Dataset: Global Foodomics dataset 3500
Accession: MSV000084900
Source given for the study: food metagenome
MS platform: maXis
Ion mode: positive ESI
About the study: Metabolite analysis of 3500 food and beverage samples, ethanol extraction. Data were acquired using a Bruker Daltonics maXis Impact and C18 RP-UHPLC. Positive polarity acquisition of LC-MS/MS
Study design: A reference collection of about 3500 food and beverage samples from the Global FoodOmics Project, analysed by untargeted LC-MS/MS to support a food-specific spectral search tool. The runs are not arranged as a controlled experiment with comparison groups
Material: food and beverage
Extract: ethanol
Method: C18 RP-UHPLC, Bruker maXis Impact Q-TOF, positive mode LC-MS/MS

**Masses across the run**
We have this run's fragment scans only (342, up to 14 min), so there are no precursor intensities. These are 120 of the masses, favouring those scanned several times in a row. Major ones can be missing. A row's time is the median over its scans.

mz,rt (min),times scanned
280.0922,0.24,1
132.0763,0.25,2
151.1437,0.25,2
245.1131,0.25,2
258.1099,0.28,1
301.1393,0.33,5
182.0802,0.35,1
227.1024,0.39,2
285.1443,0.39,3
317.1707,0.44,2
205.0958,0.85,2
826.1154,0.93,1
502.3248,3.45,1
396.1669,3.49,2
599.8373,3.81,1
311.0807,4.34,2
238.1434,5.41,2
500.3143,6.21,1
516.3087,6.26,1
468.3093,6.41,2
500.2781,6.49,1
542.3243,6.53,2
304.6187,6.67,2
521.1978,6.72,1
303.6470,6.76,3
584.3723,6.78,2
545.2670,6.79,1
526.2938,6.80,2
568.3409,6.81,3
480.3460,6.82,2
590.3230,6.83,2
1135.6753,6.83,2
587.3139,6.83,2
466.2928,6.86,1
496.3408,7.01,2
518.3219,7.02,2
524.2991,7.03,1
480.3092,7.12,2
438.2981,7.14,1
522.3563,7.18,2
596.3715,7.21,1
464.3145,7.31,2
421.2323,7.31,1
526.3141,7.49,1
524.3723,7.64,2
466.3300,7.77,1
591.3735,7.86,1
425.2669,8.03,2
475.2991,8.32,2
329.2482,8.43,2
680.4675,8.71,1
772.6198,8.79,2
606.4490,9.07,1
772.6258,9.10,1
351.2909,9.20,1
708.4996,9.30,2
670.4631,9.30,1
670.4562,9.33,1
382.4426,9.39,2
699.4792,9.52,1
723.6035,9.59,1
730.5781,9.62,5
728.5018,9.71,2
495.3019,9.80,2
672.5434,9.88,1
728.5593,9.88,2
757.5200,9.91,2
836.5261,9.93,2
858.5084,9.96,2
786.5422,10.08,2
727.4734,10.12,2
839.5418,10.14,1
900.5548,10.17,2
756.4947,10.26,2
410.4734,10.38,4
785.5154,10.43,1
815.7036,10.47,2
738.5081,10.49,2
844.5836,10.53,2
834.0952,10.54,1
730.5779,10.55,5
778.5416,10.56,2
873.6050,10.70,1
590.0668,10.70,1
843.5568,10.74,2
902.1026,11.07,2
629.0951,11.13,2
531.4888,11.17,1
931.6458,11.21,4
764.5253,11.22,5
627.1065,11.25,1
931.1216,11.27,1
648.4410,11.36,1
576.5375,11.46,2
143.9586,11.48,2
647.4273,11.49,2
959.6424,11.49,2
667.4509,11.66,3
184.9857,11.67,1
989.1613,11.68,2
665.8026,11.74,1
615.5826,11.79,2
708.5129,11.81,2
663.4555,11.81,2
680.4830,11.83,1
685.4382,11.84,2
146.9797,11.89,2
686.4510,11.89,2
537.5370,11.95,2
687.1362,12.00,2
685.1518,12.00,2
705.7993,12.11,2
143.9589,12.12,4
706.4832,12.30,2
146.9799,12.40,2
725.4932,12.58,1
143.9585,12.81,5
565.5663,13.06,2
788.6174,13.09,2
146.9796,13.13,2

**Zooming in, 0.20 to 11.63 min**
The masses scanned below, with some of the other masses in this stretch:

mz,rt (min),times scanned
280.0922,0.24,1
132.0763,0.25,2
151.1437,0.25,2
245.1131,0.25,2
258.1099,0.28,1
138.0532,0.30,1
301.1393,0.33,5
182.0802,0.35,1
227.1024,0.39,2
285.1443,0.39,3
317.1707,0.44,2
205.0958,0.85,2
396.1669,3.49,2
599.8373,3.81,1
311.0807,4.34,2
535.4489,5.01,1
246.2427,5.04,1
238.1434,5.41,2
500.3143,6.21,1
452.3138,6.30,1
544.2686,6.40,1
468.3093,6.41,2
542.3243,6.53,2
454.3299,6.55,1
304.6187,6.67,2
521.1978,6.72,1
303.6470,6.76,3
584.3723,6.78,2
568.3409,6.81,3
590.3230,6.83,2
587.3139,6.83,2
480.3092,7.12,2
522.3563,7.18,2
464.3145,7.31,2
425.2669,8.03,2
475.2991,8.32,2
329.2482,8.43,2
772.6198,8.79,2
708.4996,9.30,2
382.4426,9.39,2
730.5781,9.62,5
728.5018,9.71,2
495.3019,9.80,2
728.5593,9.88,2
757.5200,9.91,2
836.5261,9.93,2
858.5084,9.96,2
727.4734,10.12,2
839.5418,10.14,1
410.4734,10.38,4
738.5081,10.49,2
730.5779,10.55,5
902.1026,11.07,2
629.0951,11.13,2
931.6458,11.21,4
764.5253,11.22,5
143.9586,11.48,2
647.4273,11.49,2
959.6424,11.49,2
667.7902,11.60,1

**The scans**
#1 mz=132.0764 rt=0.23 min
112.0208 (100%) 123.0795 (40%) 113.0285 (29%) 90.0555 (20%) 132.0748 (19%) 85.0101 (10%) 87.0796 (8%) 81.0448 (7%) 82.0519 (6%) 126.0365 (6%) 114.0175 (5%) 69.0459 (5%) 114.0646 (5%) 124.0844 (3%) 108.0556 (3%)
Best ion formula, uncertain: C4H10N3O2+. This scan alone may not settle the call. Some main peaks are unassigned, so the spectrum may be mixed.

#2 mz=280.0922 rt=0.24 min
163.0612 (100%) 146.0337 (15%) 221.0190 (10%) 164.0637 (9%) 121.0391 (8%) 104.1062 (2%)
Ion formula C8H20NNaO6P+; adduct and structure open. This scan alone may not settle the call.

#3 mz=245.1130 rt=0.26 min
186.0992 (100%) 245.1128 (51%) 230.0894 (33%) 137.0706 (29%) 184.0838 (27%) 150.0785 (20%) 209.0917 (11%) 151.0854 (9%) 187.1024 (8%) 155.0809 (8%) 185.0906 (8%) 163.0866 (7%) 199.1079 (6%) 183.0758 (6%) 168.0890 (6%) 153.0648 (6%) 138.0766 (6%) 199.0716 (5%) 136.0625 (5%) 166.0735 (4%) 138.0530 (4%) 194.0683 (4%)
[M+H]+ of C10H16N2O5, probably Palythine, COC1=C(NCC(=O)O)CC(O)(CO)CC1=N. Confidence 0.81.
Fragment ions:
245.1128 = C10H17N2O5+ (precursor)
230.0894 = C9H14N2O5+•
209.0917 = C10H13N2O3+
199.1079 = C9H15N2O3+
199.0716 = C8H11N2O4+
185.0906 = C8H13N2O3+ (*NC1=C(OC)C(=N)CC(O)(CO)C1)
183.0758 = C8H11N2O3+
163.0866 = C9H11N2O+
155.0809 = C7H11N2O2+
153.0648 = C7H9N2O2+
151.0854 = C8H11N2O+
150.0785 = C8H10N2O+•
137.0706 = C7H9N2O+
Candidates for C10H16N2O5 [M+H]+, with the chance of each:
Palythine, COC1=C(NCC(=O)O)CC(O)(CO)CC1=N 0.81
not listed 0.19

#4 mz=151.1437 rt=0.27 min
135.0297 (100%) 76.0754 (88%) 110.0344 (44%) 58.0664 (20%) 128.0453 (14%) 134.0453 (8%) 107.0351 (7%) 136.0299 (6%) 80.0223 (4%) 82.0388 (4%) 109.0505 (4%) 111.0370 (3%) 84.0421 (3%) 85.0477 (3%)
Possibly a dimer of the ion at 76.0754. Low-mass fragments fit 76.0754 C3H10NO+.

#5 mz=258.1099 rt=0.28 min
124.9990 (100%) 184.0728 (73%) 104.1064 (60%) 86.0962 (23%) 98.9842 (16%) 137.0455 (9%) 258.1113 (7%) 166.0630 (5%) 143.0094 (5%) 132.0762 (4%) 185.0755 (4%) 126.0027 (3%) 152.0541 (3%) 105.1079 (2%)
Glycero-3-phosphocholine, C8H20NO6P, [M+H]+, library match (level 2). SMILES C[N+](C)(C)CCOP(=O)([O-])OCC(O)CO.
Fragment ions:
258.1113 = C8H21NO6P+ (precursor)
166.0630 = C5H13NO3P+ (*P(=O)([O-])OCC[N+](C)(C)C)
124.9990 = C2H6O4P+
104.1064 = C5H14NO+ choline
98.9842 = H4O4P+
86.0962 = C5H12N+

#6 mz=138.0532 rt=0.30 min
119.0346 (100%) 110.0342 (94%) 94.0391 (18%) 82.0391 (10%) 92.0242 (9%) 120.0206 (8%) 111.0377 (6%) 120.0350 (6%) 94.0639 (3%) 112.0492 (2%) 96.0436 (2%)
Low-mass fragments fit 110.0342 C4H4N3O+, 94.0391 C4H4N3+, 82.0391 C3H4N3+.

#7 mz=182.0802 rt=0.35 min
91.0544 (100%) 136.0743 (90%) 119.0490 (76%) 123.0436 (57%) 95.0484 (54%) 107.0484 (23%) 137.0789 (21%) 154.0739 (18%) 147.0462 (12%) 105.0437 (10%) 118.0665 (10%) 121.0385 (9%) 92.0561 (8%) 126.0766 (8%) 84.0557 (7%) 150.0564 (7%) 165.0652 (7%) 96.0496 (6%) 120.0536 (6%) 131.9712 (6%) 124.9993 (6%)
Neutral losses: CH2O2 to 136.0743, C2H5NO2 to 107.0484. Low-mass fragments fit 105.0437 C6H5N2+, 91.0544 C7H7+.

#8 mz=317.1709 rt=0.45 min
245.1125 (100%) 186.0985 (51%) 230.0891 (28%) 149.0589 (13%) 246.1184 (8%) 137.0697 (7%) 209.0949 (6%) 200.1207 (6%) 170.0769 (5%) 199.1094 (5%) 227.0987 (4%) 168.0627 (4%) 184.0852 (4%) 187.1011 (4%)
Likely formula C14H24N2O6 ([M+H]+, ion C14H25N2O6+). Confidence 0.70.
Fragment ions:
245.1125 = C10H17N2O5+
230.0891 = C9H14N2O5+•
149.0589 = C9H9O2+
137.0697 = C7H9N2O+

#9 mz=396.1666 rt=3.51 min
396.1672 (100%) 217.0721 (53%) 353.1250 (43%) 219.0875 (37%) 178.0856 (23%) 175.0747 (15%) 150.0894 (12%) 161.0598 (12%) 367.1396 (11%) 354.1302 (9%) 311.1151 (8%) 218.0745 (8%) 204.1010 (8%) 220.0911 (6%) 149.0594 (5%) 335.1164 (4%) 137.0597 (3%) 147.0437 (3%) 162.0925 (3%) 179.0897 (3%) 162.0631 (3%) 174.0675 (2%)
Likely formula C20H21N5O4 ([M+H]+, ion C20H22N5O4+). Confidence 0.87.
Fragment ions:
396.1672 = C20H22N5O4+ (precursor)
367.1396 = C19H19N4O4+
353.1250 = C18H17N4O4+
219.0875 = C10H11N4O2+
217.0721 = C10H9N4O2+
204.1010 = C12H14NO2+
178.0856 = C10H12NO2+
175.0747 = C11H11O2+
161.0598 = C10H9O2+
150.0894 = C7H10N4+•
149.0594 = C9H9O2+
147.0437 = C9H7O2+
137.0597 = C8H9O2+

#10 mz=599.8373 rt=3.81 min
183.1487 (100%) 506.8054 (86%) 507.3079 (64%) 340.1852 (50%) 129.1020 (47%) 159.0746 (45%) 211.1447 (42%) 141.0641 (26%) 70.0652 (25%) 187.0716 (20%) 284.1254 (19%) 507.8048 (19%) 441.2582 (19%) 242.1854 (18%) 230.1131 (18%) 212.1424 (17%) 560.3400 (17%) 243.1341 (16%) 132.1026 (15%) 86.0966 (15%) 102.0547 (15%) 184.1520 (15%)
Low-mass fragments fit 129.1020 C6H13N2O+, 102.0547 C4H8NO2+, 86.0966 C5H12N+, 70.0652 C4H8N+.

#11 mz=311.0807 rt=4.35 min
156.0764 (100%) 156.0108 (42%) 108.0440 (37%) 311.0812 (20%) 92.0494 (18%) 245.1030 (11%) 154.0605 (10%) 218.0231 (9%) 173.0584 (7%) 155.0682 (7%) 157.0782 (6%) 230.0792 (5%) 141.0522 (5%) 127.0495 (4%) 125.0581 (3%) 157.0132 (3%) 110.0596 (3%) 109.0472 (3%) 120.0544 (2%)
[M+H]+ of C12H14N4O4S, probably Sulfadimethoxine, COc1cc(NS(=O)(=O)c2ccc(N)cc2)nc(OC)n1. Confidence 0.79.
Fragment ions:
311.0812 = C12H15N4O4S+ (precursor)
245.1030 = C12H13N4O2+
218.0231 = C6H8N3O4S+ (*S(=O)(=O)Nc1cc(OC)nc(OC)n1)
156.0764 = C6H10N3O2+ (*Nc1cc(OC)nc(OC)n1)
156.0108 = C6H6NO2S+ (*S(=O)(=O)c1ccc(N)cc1)
154.0605 = C6H8N3O2+ (*Nc1cc(OC)nc(OC)n1)
108.0440 = C6H6NO+
92.0494 = C6H6N+ (*c1ccc(N)cc1)
Candidates for C12H14N4O4S [M+H]+, with the chance of each:
Sulfadimethoxine, COc1cc(NS(=O)(=O)c2ccc(N)cc2)nc(OC)n1 0.79
sulphamoprine, COc1cc(OC)nc(NS(=O)(=O)c2ccc(N)cc2)n1 0.09
Sulfadoxine, COc1ncnc(NS(=O)(=O)c2ccc(N)cc2)c1OC 0.05
not listed 0.07

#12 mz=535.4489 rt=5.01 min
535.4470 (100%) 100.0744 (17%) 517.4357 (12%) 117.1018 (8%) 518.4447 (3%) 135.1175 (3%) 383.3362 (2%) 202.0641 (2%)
Likely formula C32H58N2O4 ([M+H]+, ion C32H59N2O4+). Confidence 0.71.
Fragment ions:
535.4470 = C32H59N2O4+ (precursor)
518.4447 = C32H58N2O3+•
517.4357 = C32H57N2O3+
117.1018 = C5H13N2O+
100.0744 = C5H10NO+

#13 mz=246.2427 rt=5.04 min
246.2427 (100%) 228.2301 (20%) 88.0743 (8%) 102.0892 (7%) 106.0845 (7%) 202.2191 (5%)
Ion formula C14H32NO2+; adduct and structure open. This scan alone may not settle the call.

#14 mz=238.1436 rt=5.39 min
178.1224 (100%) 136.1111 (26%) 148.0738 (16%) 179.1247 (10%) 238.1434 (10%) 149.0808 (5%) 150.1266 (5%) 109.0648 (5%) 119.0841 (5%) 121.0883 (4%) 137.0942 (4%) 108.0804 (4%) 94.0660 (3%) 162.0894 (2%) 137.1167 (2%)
Likely formula C13H19NO3 ([M+H]+, ion C13H20NO3+). Confidence 0.85.
Fragment ions:
238.1434 = C13H20NO3+ (precursor)
178.1224 = C11H16NO+
150.1266 = C10H16N+
136.1111 = C9H14N+
109.0648 = C7H9O+

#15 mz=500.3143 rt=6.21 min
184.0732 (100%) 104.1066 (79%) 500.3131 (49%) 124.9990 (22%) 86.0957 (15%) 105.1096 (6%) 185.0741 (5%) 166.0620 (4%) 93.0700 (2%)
Ion formula C26H47NO6P+; adduct and structure open. Confidence 0.97. Likely class: Glycerophospholipids.
Fragment ions:
500.3131 = C26H47NO6P+ (precursor)
166.0620 = C5H13NO3P+
124.9990 = C2H6O4P+
104.1066 = C5H14NO+
86.0957 = C5H12N+

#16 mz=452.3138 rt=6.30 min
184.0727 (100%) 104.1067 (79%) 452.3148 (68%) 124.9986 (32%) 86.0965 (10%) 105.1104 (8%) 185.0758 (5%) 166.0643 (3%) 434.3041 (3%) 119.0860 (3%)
Tentatively the lipid LPC O-14:1 (C22H46NO6P, [M+H]+). Confidence 0.57.
Fragment ions:
452.3148 = C22H47NO6P+ (precursor)
124.9986 = C2H6O4P+
104.1067 = C5H14NO+
86.0965 = C5H12N+

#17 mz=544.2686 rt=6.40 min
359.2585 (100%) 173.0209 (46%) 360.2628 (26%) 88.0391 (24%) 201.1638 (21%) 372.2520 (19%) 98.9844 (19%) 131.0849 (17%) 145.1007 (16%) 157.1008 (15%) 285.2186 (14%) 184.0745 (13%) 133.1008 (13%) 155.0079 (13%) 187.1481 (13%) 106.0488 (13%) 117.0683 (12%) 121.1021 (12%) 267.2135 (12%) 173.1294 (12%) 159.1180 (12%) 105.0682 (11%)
Tentatively the lipid LPS 20:5 (C26H42NO9P, [M+H]+). Confidence 0.67.
Fragment ions:
372.2520 = C23H34NO3+
359.2585 = C23H35O3+
201.1638 = C15H21+
187.1481 = C14H19+
173.0209 = C3H10O6P+
157.1008 = C12H13+
145.1007 = C11H13+
133.1008 = C10H13+
131.0849 = C10H11+
106.0488 = C3H8NO3+
98.9844 = H4O4P+
88.0391 = C3H6NO2+

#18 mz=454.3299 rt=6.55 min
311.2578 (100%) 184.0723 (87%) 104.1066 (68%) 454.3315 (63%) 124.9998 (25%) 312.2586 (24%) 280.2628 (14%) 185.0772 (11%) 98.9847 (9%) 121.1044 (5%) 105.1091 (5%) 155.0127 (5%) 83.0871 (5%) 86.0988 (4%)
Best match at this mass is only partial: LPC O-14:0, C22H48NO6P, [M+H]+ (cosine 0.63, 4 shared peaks). Candidate ion formulas, none certain: C22H49NO6P+, score 0.64. If right, neutral C22H48NO6P, [M+H]+. Assuming C22H49NO6P+: assigned ions: 311.2578 C19H35O3+, 124.9998 C2H6O4P+, 104.1066 C5H14NO+, 98.9847 H4O4P+.

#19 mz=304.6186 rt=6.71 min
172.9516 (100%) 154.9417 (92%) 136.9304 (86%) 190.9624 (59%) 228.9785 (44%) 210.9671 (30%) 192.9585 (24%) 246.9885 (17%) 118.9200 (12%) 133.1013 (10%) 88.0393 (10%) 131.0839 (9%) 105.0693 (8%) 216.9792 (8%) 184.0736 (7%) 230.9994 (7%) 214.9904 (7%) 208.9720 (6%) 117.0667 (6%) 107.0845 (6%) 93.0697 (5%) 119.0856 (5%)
Reads as inorganic or metal-containing ion. Confidence 0.80.

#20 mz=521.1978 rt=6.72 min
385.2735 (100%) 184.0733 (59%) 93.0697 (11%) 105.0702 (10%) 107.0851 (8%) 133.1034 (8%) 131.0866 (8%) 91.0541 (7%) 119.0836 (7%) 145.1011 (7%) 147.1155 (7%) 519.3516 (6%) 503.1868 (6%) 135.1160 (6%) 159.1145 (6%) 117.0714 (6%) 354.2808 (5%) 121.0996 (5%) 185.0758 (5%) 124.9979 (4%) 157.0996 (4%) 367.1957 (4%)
Low-mass fragments fit 147.1155 C11H15+, 145.1011 C11H13+, 135.1160 C10H15+, 107.0851 C8H11+, 105.0702 C8H9+, 93.0697 C7H9+, 91.0541 C7H7+.

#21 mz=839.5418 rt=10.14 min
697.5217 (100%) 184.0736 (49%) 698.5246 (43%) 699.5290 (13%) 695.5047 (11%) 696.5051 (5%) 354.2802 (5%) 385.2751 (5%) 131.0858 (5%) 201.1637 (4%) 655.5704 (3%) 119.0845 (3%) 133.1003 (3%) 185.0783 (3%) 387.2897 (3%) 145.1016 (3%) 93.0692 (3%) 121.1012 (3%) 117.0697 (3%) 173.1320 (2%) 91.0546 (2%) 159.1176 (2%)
Ion formula C49H77NO8P+; adduct and structure open. The selected precursor is its M+1 isotope peak.

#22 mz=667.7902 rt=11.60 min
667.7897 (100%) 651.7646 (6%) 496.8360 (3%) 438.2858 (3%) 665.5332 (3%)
Reads as inorganic or metal-containing ion. Confidence 0.65.

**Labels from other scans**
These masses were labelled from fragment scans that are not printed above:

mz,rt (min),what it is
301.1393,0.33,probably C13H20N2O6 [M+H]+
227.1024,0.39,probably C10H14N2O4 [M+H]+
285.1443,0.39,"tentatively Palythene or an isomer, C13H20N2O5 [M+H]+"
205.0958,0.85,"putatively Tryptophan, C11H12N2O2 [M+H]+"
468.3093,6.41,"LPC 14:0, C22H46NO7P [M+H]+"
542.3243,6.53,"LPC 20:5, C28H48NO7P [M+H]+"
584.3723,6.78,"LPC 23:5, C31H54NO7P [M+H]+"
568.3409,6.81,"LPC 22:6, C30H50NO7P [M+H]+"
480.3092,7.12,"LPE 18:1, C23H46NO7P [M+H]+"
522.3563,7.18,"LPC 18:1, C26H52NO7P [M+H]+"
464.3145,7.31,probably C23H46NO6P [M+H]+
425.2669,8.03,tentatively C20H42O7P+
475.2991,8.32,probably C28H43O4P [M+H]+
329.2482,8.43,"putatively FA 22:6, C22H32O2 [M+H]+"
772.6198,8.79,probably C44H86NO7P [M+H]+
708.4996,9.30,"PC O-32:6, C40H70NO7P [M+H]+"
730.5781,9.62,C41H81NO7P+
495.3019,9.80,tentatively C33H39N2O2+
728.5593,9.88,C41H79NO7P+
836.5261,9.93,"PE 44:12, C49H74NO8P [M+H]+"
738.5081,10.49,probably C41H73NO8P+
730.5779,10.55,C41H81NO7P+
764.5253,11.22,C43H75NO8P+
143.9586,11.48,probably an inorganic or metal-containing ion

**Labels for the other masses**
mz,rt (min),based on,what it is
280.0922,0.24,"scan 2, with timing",probably [M+Na]+ of the molecule that gives 258.1099 (putatively Glycero-3-phosphocholine)
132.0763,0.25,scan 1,tentatively C4H10N3O2+ (the spectrum may be mixed)
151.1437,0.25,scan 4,unknown
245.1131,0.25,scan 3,"likely Palythine, C10H16N2O5 [M+H]+"
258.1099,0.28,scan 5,"putatively Glycero-3-phosphocholine, C8H20NO6P [M+H]+"
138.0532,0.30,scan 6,unknown
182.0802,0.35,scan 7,unknown
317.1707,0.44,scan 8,probably C14H24N2O6 [M+H]+
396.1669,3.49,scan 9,probably C20H21N5O4 [M+H]+
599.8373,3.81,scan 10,unknown
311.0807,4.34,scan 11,"likely Sulfadimethoxine, C12H14N4O4S [M+H]+, often an added standard"
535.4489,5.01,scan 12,probably C32H58N2O4 [M+H]+
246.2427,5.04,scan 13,probably C14H32NO2+
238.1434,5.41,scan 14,probably C13H19NO3 [M+H]+
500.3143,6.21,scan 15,C26H47NO6P+
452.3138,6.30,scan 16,"tentatively LPC O-14:1, C22H46NO6P [M+H]+"
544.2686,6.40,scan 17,"tentatively LPS 20:5, C26H42NO9P [M+H]+"
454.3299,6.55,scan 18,unknown
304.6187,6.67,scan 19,probably an inorganic or metal-containing ion
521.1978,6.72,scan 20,unknown
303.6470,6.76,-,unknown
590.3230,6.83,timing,probably [M+Na]+ of the molecule that gives 568.3409 (LPC 22:6)
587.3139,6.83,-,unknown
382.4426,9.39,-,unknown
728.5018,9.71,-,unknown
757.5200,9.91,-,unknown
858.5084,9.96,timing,probably [M+Na]+ of the molecule that gives 836.5261 (PE 44:12)
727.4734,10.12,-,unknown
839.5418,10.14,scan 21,perhaps an isotope peak of C49H77NO8P+
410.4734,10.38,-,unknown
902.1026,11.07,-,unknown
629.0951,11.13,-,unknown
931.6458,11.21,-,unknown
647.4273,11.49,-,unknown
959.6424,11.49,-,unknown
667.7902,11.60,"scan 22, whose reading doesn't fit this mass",unknown

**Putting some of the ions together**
- At 0.28 min, 2 masses probably come from one molecule, putatively Glycero-3-phosphocholine (C8H20NO6P): 258.1099 [M+H]+ and 280.0922 [M+Na]+.
- At 6.81 min, 2 masses probably come from one molecule, LPC 22:6 (C30H50NO7P): 568.3409 [M+H]+ and 590.3230 [M+Na]+.
- At 9.93 min, 2 masses probably come from one molecule, PE 44:12 (C49H74NO8P): 836.5261 [M+H]+ and 858.5084 [M+Na]+.